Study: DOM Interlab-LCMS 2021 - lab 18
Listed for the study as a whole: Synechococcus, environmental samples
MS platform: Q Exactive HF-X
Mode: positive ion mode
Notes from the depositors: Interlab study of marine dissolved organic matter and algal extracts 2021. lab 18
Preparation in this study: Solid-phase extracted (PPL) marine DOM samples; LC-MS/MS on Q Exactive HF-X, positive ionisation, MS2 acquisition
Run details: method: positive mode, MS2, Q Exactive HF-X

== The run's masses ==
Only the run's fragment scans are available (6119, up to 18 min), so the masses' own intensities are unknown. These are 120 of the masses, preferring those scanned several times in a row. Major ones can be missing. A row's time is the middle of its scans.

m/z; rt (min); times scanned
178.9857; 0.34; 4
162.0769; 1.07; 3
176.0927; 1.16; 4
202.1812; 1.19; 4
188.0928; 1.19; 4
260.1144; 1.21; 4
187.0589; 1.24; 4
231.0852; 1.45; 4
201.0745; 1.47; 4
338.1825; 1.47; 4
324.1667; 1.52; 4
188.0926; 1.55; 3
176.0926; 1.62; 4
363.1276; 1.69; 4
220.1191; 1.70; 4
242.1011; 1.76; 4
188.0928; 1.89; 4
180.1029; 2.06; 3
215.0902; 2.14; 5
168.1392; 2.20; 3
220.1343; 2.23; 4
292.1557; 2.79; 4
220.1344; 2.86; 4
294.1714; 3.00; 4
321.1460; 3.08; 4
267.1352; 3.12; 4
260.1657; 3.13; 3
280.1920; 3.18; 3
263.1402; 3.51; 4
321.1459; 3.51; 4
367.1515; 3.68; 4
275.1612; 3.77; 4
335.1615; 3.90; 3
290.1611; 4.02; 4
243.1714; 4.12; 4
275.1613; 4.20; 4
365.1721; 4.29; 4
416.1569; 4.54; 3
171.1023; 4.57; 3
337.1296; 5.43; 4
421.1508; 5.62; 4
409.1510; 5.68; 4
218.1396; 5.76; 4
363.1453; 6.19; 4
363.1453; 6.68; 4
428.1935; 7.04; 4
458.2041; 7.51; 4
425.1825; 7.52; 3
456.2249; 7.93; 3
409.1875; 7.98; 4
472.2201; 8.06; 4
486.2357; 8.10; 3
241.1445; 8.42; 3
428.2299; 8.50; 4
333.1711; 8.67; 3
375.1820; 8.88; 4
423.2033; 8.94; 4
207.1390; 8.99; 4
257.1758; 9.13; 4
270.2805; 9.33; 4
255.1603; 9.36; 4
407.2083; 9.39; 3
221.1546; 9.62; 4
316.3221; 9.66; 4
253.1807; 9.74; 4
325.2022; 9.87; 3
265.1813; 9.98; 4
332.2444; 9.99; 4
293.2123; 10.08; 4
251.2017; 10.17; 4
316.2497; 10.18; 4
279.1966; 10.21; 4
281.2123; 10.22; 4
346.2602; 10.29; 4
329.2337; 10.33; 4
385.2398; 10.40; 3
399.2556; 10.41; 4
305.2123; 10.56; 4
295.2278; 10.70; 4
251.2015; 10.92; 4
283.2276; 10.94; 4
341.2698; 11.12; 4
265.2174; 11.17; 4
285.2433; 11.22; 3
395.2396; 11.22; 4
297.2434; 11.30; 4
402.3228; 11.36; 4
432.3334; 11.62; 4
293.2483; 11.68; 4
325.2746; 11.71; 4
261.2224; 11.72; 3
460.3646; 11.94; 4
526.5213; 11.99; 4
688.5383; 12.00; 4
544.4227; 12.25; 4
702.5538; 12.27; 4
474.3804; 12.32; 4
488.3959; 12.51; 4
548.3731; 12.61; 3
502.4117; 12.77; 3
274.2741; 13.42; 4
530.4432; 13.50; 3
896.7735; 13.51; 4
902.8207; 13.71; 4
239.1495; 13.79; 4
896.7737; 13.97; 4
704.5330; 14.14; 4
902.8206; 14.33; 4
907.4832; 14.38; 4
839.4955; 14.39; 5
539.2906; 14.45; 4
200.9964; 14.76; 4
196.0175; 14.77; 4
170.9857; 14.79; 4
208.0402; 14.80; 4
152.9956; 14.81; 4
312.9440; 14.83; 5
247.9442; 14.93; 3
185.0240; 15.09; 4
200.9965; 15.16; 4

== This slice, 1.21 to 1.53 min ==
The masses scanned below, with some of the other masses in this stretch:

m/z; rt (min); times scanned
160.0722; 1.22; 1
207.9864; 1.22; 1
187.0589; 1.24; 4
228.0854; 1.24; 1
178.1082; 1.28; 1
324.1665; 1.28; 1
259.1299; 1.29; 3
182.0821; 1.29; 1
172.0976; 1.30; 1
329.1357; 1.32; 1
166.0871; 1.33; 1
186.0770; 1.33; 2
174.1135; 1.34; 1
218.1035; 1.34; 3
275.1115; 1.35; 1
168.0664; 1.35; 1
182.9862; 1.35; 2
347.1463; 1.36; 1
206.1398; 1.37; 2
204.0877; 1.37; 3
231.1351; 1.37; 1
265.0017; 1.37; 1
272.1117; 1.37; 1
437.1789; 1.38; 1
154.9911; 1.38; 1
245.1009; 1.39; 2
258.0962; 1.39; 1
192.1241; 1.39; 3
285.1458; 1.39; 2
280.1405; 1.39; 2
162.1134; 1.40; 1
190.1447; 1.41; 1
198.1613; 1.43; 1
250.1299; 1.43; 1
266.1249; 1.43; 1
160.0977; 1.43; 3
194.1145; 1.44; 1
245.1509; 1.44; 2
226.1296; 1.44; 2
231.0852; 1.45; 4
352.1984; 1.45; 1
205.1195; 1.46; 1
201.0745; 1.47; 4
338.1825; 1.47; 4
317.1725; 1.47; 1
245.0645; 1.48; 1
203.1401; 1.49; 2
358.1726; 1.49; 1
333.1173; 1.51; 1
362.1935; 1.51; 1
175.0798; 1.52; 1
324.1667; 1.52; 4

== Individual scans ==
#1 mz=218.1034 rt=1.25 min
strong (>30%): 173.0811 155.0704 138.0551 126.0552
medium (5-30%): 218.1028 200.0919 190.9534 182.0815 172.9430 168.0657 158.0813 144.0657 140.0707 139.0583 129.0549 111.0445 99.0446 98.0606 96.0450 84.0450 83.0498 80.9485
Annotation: Composition C9H16NO5+; not identified further. (p = 1.00).
Fragment ions: m/z 83.0498 C5H7O+; m/z 84.0450 C4H6NO+; m/z 96.0450 C5H6NO+; m/z 98.0606 C5H8NO+; m/z 99.0446 C5H7O2+; m/z 111.0445 C6H7O2+; m/z 126.0552 C6H8NO2+; m/z 129.0549 C6H9O3+; m/z 138.0551 C7H8NO2+; m/z 140.0707 C7H10NO2+; m/z 144.0657 C6H10NO3+; m/z 155.0704 C8H11O3+; m/z 158.0813 C7H12NO3+; m/z 168.0657 C8H10NO3+; m/z 173.0811 C8H13O4+; m/z 182.0815 C9H12NO3+; m/z 200.0919 C9H14NO4+; m/z 218.1028 precursor

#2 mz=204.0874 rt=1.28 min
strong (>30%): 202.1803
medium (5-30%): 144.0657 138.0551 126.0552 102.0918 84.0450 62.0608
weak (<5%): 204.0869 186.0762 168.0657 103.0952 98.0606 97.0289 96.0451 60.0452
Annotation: Composition C8H14NO5+; not identified further. Possibly formed in the source. Much of the strong signal is not assigned to this ion.

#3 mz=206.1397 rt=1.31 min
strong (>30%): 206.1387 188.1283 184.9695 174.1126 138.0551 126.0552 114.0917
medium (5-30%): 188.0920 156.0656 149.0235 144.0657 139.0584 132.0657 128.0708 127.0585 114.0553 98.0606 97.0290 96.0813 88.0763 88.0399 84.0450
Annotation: Ion C9H20NO4+, likely [M+H]+ of C9H19NO4; structure open. (p = 0.86).
Fragment ions: m/z 84.0450 C4H6NO+; m/z 88.0399 C3H6NO2+; m/z 88.0763 C4H10NO+; m/z 96.0813 C6H10N+; m/z 97.0290 C5H5O2+; m/z 98.0606 C5H8NO+; m/z 114.0917 C6H12NO+; m/z 126.0552 C6H8NO2+; m/z 128.0708 C6H10NO2+; m/z 132.0657 C5H10NO3+; m/z 144.0657 C6H10NO3+; m/z 174.1126 C8H16NO3+; m/z 188.1283 C9H18NO3+; m/z 206.1387 precursor

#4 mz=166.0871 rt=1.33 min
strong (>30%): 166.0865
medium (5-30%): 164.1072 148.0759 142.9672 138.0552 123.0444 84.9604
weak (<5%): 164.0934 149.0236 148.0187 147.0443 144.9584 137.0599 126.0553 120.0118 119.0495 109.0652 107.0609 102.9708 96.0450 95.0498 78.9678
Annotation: Composition C9H12NO2+; not identified further.

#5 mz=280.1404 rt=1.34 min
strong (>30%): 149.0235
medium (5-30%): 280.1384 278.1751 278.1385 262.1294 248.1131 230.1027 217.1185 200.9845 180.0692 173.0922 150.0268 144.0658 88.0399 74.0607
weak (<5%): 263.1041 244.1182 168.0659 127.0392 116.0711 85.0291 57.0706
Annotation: Ion C11H22NO7+, likely [M+H]+ of C11H21NO7; structure open. (p = 0.70).
Fragment ions: m/z 74.0607 C3H8NO+; m/z 88.0399 C3H6NO2+; m/z 127.0392 C6H7O3+; m/z 144.0658 C6H10NO3+; m/z 149.0235 C8H5O3+; m/z 168.0659 C8H10NO3+; m/z 230.1027 C10H16NO5+; m/z 248.1131 C10H18NO6+; m/z 262.1294 C11H20NO6+; m/z 280.1384 precursor

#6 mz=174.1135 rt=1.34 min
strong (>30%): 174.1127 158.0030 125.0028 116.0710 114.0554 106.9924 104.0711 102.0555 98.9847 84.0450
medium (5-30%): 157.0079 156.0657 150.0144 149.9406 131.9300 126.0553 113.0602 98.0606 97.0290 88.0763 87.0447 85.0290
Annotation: Ion C8H16NO3+, likely [M+H]+ of C8H15NO3; structure open. (p = 0.73).
Fragment ions: m/z 84.0450 C4H6NO+; m/z 85.0290 C4H5O2+; m/z 87.0447 C4H7O2+; m/z 88.0763 C4H10NO+; m/z 97.0290 C5H5O2+; m/z 98.0606 C5H8NO+; m/z 102.0555 C4H8NO2+; m/z 104.0711 C4H10NO2+; m/z 113.0602 C6H9O2+; m/z 114.0554 C5H8NO2+; m/z 116.0710 C5H10NO2+; m/z 126.0553 C6H8NO2+; m/z 174.1127 precursor

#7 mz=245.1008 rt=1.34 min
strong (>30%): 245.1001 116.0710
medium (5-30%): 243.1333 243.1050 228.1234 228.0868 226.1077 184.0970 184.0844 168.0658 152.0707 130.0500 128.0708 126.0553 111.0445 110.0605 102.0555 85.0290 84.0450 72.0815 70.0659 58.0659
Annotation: By mass alone: 116.0710 C5H10NO2+, 111.0445 C6H7O2+, 110.0605 C6H8NO+, 102.0555 C4H8NO2+, 85.0290 C4H5O2+, 84.0450 C4H6NO+, 72.0815 C4H10N+, 70.0659 C4H8N+, 58.0659 C3H8N+. Often a marker: 84.0450 (glutamate or glutamine fragment), 70.0659 (proline immonium); isomers are possible.

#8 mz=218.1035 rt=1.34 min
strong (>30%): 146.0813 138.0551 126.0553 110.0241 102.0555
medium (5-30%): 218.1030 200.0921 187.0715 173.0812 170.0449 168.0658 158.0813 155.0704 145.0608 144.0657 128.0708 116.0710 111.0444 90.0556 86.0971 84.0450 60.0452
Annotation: Ion C9H16NO5+, likely [M+H]+ of C9H15NO5; structure open. (p = 0.82).
Fragment ions: m/z 60.0452 C2H6NO+; m/z 84.0450 C4H6NO+; m/z 86.0971 C5H12N+; m/z 90.0556 C3H8NO2+; m/z 102.0555 C4H8NO2+; m/z 110.0241 C5H4NO2+; m/z 111.0444 C6H7O2+; m/z 116.0710 C5H10NO2+; m/z 126.0553 C6H8NO2+; m/z 128.0708 C6H10NO2+; m/z 138.0551 C7H8NO2+; m/z 144.0657 C6H10NO3+; m/z 146.0813 C6H12NO3+; m/z 155.0704 C8H11O3+; m/z 158.0813 C7H12NO3+; m/z 168.0658 C8H10NO3+; m/z 170.0449 C7H8NO4+; m/z 173.0812 C8H13O4+; m/z 200.0921 C9H14NO4+; m/z 218.1030 precursor

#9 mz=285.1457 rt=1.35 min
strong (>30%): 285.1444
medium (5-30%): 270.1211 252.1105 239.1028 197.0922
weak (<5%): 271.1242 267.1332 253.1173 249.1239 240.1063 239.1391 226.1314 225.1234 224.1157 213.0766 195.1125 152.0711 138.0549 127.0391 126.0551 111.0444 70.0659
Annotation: Likely Palythene, CC=CNC1=C(OC)C(=NCC(=O)O)CC(O)(CO)C1 (C13H20N2O5, [M+H]+). (p = 0.74). Class: Carboxylic acids and derivatives.
Fragment ions: m/z 70.0659 C4H8N+; m/z 111.0444 C6H7O2+; m/z 126.0551 C6H8NO2+; m/z 127.0391 C6H7O3+; m/z 138.0549 C7H8NO2+; m/z 152.0711 C8H10NO2+; m/z 195.1125 C10H15N2O2+; m/z 197.0922 C9H13N2O3+; m/z 213.0766 C10H13O5+; m/z 224.1157 C11H16N2O3+•; m/z 225.1234 C11H17N2O3+; m/z 226.1314 C11H18N2O3+•; m/z 239.1028 C11H15N2O4+; m/z 239.1391 C12H19N2O3+; m/z 249.1239 C13H17N2O3+; m/z 252.1105 C12H16N2O4+•; m/z 267.1332 C13H19N2O4+; m/z 270.1211 C12H18N2O5+•; m/z 285.1444 precursor
Ranked candidates for C13H20N2O5 [M+H]+: 74% Palythene, CC=CNC1=C(OC)C(=NCC(=O)O)CC(O)(CO)C1; 26% something else

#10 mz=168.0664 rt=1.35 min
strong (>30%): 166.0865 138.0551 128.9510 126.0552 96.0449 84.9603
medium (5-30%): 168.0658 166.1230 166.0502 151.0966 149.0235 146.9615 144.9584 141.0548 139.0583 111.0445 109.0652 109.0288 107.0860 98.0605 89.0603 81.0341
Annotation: Tentative composition C8H10NO3+. Possibly formed in the source. (p = 0.84).
Fragment ions: m/z 81.0341 C5H5O+; m/z 96.0449 C5H6NO+; m/z 98.0605 C5H8NO+; m/z 109.0288 C6H5O2+; m/z 109.0652 C7H9O+; m/z 111.0445 C6H7O2+; m/z 126.0552 C6H8NO2+; m/z 138.0551 C7H8NO2+; m/z 141.0548 C7H9O3+; m/z 168.0658 precursor

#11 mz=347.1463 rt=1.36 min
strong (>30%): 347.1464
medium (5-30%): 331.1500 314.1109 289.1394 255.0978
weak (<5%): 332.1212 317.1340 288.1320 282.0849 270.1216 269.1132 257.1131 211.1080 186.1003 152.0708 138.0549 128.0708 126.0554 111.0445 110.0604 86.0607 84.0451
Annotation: Ion C14H23N2O8+, likely [M+H]+ of C14H22N2O8; structure open. (p = 0.85).
Fragment ions: m/z 84.0451 C4H6NO+; m/z 86.0607 C4H8NO+; m/z 110.0604 C6H8NO+; m/z 111.0445 C6H7O2+; m/z 126.0554 C6H8NO2+; m/z 128.0708 C6H10NO2+; m/z 138.0549 C7H8NO2+; m/z 152.0708 C8H10NO2+; m/z 211.1080 C10H15N2O3+; m/z 255.0978 C11H15N2O5+; m/z 257.1131 C11H17N2O5+; m/z 269.1132 C12H17N2O5+; m/z 270.1216 C12H18N2O5+•; m/z 282.0849 C12H14N2O6+•; m/z 288.1320 C12H20N2O6+•; m/z 289.1394 C12H21N2O6+; m/z 314.1109 C13H18N2O7+•; m/z 317.1340 C13H21N2O7+; m/z 332.1212 C13H20N2O8+•; m/z 347.1464 precursor

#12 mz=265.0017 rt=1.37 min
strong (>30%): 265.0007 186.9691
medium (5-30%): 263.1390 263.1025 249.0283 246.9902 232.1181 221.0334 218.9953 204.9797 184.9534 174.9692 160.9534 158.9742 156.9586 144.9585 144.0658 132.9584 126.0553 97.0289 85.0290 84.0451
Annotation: Losses from the precursor: H2O to 246.9902, CH2O2 to 218.9953, C2H4O2 to 204.9797, C5H8O4 to 132.9584. By mass alone: 97.0289 C5H5O2+, 85.0290 C4H5O2+.

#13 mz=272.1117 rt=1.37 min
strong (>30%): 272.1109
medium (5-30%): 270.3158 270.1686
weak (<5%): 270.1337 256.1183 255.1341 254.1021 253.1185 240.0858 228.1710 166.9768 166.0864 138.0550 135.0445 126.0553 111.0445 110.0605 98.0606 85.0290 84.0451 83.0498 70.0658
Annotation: Composition C10H19NNaO6+; not identified further. Another ion of the same compound would help confirm this.

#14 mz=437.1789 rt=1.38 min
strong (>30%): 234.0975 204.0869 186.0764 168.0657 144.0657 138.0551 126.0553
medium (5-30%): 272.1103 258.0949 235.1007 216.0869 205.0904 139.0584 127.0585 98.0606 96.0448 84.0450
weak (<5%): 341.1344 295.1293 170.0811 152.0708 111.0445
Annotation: Tentatively (NAG)(anMUR)-None, CC(=O)NC1C(OC2C3COC(O3)C(N)C2OC(C)C(=O)O)OC(CO)C(O)C1O or a related isomer (C17H28N2O11, [M+H]+). (p = 0.60). Class: Organooxygen compounds.
Fragment ions: m/z 84.0450 C4H6NO+; m/z 96.0448 C5H6NO+; m/z 98.0606 C5H8NO+; m/z 126.0553 C6H8NO2+; m/z 138.0551 C7H8NO2+; m/z 144.0657 C6H10NO3+; m/z 168.0657 C8H10NO3+; m/z 186.0764 C8H12NO4+; m/z 204.0869 C8H14NO5+; m/z 216.0869 C9H14NO5+; m/z 234.0975 C9H16NO6+; m/z 295.1293 C14H19N2O5+; m/z 341.1344 C15H21N2O7+
Ranked candidates for C17H28N2O11 [M+H]+: 20% (NAG)(anMUR)-None, CC(=O)NC1C(OC2C3COC(O3)C(N)C2OC(C)C(=O)O)OC(CO)C(O)C1O; 80% something else

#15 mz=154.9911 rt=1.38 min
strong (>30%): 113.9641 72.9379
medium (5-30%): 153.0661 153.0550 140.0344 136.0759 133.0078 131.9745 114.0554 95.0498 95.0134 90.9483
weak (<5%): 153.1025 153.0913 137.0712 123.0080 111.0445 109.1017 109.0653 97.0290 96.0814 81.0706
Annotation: Likely iron adduct ion: FeC4H7N2O+. (p = 0.96)

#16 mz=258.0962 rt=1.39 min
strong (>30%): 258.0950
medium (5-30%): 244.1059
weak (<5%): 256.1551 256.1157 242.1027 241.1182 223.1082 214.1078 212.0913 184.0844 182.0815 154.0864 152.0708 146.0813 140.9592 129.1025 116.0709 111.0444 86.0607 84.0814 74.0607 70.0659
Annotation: Composition C9H17NNaO6+; not identified further. Another ion of the same compound would help confirm this.

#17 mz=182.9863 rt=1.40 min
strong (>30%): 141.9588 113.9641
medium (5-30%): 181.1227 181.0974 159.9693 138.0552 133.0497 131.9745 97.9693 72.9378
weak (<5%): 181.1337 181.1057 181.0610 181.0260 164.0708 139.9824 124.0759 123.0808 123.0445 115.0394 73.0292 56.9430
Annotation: Reads as inorganic or metal-containing ion. (p = 0.80)

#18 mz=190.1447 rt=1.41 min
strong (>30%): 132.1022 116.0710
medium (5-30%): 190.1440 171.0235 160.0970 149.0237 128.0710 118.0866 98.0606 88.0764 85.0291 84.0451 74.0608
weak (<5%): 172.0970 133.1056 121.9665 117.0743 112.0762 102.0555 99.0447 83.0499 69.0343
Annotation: Ion C9H20NO3+, likely [M+H]+ of C9H19NO3; structure open. (p = 0.86).
Fragment ions: m/z 69.0343 C4H5O+; m/z 74.0608 C3H8NO+; m/z 84.0451 C4H6NO+; m/z 85.0291 C4H5O2+; m/z 88.0764 C4H10NO+; m/z 98.0606 C5H8NO+; m/z 102.0555 C4H8NO2+; m/z 116.0710 C5H10NO2+; m/z 118.0866 C5H12NO2+; m/z 128.0710 C6H10NO2+; m/z 132.1022 C6H14NO2+; m/z 160.0970 C7H14NO3+; m/z 190.1440 precursor

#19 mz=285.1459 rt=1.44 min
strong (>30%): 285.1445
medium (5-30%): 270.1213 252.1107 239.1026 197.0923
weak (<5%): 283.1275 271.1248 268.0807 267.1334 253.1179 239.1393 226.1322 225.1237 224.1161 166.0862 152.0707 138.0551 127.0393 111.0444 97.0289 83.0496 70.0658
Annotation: Likely Palythene, CC=CNC1=C(OC)C(=NCC(=O)O)CC(O)(CO)C1 (C13H20N2O5, [M+H]+). (p = 0.72). Class: Carboxylic acids and derivatives.
Fragment ions: m/z 70.0658 C4H8N+; m/z 83.0496 C5H7O+; m/z 97.0289 C5H5O2+; m/z 111.0444 C6H7O2+; m/z 127.0393 C6H7O3+; m/z 138.0551 C7H8NO2+; m/z 152.0707 C8H10NO2+; m/z 166.0862 C9H12NO2+; m/z 197.0923 C9H13N2O3+; m/z 224.1161 C11H16N2O3+•; m/z 225.1237 C11H17N2O3+; m/z 226.1322 C11H18N2O3+•; m/z 239.1026 C11H15N2O4+; m/z 239.1393 C12H19N2O3+; m/z 252.1107 C12H16N2O4+•; m/z 253.1179 C12H17N2O4+; m/z 267.1334 C13H19N2O4+; m/z 270.1213 C12H18N2O5+•; m/z 285.1445 precursor
Ranked candidates for C13H20N2O5 [M+H]+: 72% Palythene, CC=CNC1=C(OC)C(=NCC(=O)O)CC(O)(CO)C1; 28% something else

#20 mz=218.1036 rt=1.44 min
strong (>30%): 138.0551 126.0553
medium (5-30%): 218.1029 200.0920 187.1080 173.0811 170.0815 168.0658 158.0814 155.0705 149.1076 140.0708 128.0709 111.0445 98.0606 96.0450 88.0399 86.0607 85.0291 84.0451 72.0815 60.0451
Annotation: Composition C9H16NO5+; not identified further. (p = 1.00).
Fragment ions: m/z 60.0451 C2H6NO+; m/z 72.0815 C4H10N+; m/z 84.0451 C4H6NO+; m/z 85.0291 C4H5O2+; m/z 86.0607 C4H8NO+; m/z 88.0399 C3H6NO2+; m/z 96.0450 C5H6NO+; m/z 98.0606 C5H8NO+; m/z 111.0445 C6H7O2+; m/z 126.0553 C6H8NO2+; m/z 128.0709 C6H10NO2+; m/z 138.0551 C7H8NO2+; m/z 140.0708 C7H10NO2+; m/z 155.0705 C8H11O3+; m/z 158.0814 C7H12NO3+; m/z 168.0658 C8H10NO3+; m/z 170.0815 C8H12NO3+; m/z 173.0811 C8H13O4+; m/z 200.0920 C9H14NO4+; m/z 218.1029 precursor

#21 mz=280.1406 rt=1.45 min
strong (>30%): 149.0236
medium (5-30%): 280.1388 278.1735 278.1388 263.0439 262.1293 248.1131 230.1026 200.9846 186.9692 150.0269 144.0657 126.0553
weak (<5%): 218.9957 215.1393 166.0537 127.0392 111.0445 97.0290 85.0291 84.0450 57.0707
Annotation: Tentative composition C11H22NO7+. This scan alone may not settle the call. (p = 0.67).
Fragment ions: m/z 84.0450 C4H6NO+; m/z 97.0290 C5H5O2+; m/z 126.0553 C6H8NO2+; m/z 127.0392 C6H7O3+; m/z 144.0657 C6H10NO3+; m/z 149.0236 C8H5O3+; m/z 230.1026 C10H16NO5+; m/z 248.1131 C10H18NO6+; m/z 262.1293 C11H20NO6+; m/z 280.1388 precursor

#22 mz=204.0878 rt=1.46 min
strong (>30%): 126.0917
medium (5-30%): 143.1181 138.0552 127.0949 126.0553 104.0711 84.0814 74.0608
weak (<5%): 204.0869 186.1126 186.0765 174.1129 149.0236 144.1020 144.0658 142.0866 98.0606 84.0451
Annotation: Composition C8H14NO5+; not identified further. (p = 0.98).
Fragment ions: m/z 74.0608 C3H8NO+; m/z 84.0451 C4H6NO+; m/z 84.0814 C5H10N+; m/z 104.0711 C4H10NO2+; m/z 126.0553 C6H8NO2+; m/z 126.0917 C7H12NO+; m/z 138.0552 C7H8NO2+; m/z 204.0869 precursor

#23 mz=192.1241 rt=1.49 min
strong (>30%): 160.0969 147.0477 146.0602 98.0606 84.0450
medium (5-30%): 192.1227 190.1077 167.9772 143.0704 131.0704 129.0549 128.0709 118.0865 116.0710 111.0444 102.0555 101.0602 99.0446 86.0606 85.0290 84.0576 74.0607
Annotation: Tentative composition C8H18NO4+. (p = 0.72).
Fragment ions: m/z 74.0607 C3H8NO+; m/z 84.0450 C4H6NO+; m/z 85.0290 C4H5O2+; m/z 86.0606 C4H8NO+; m/z 98.0606 C5H8NO+; m/z 99.0446 C5H7O2+; m/z 101.0602 C5H9O2+; m/z 102.0555 C4H8NO2+; m/z 111.0444 C6H7O2+; m/z 116.0710 C5H10NO2+; m/z 118.0865 C5H12NO2+; m/z 128.0709 C6H10NO2+; m/z 129.0549 C6H9O3+; m/z 131.0704 C6H11O3+; m/z 143.0704 C7H11O3+; m/z 160.0969 C7H14NO3+; m/z 192.1227 precursor

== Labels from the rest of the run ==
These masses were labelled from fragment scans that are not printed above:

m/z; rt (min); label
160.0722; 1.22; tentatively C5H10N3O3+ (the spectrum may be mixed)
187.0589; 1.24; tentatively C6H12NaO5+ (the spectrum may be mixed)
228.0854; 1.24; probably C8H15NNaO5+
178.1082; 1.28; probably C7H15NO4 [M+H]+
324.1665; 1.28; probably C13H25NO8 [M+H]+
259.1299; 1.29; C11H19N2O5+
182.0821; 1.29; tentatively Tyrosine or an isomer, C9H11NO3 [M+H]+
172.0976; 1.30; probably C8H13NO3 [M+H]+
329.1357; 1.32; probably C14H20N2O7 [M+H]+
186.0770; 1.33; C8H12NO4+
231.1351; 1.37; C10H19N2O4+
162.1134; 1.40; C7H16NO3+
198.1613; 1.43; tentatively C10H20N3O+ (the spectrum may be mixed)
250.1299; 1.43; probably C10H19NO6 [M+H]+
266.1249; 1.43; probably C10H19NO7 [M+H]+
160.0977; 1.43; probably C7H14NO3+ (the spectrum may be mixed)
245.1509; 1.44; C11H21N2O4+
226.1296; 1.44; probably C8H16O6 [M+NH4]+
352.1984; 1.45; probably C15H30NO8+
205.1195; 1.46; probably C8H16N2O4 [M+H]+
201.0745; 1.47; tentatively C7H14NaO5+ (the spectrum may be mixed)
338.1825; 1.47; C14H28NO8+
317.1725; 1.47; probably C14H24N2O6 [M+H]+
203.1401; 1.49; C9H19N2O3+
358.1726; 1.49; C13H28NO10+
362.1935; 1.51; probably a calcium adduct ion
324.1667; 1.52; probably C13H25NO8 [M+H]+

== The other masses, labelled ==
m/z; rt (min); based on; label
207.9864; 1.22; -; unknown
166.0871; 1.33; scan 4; probably C9H12NO2+
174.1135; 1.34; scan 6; probably C8H15NO3 [M+H]+
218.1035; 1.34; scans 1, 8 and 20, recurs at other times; probably C9H15NO5 [M+H]+ (perhaps background, or a peak's tail)
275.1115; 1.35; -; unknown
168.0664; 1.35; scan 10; tentatively C8H10NO3+
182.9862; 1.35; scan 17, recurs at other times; probably an inorganic or metal-containing ion (perhaps background, or a peak's tail)
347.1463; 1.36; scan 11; probably C14H22N2O8 [M+H]+
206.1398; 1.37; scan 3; probably C9H19NO4 [M+H]+
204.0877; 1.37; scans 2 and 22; probably C8H14NO5+ (the spectrum may be mixed)
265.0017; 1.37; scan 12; unknown
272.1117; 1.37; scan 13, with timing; probably [M+Na]+ of the molecule that gives 250.1299 (C10H19NO6)
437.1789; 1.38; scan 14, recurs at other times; tentatively (NAG)(anMUR)-None or an isomer, C17H28N2O11 [M+H]+ (perhaps background, or a peak's tail)
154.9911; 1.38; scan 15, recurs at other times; probably an iron adduct ion (perhaps background, or a peak's tail)
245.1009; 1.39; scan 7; unknown
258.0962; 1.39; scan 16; probably C9H17NNaO6+
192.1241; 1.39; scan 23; tentatively C8H18NO4+
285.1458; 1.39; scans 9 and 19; likely Palythene, C13H20N2O5 [M+H]+
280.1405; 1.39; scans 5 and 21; probably C11H21NO7 [M+H]+
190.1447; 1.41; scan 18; probably C9H19NO3 [M+H]+
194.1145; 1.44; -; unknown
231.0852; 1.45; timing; probably [M+Na]+ of the molecule that gives 226.1296 (C8H16O6)
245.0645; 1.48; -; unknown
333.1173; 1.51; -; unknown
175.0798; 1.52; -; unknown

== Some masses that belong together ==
- At 1.43 min, 2 masses probably come from one molecule, C10H19NO6: 250.1299 [M+H]+ and 272.1117 [M+Na]+.
- At 1.44 min, 2 masses probably come from one molecule, C8H16O6: 226.1296 [M+NH4]+ and 231.0852 [M+Na]+.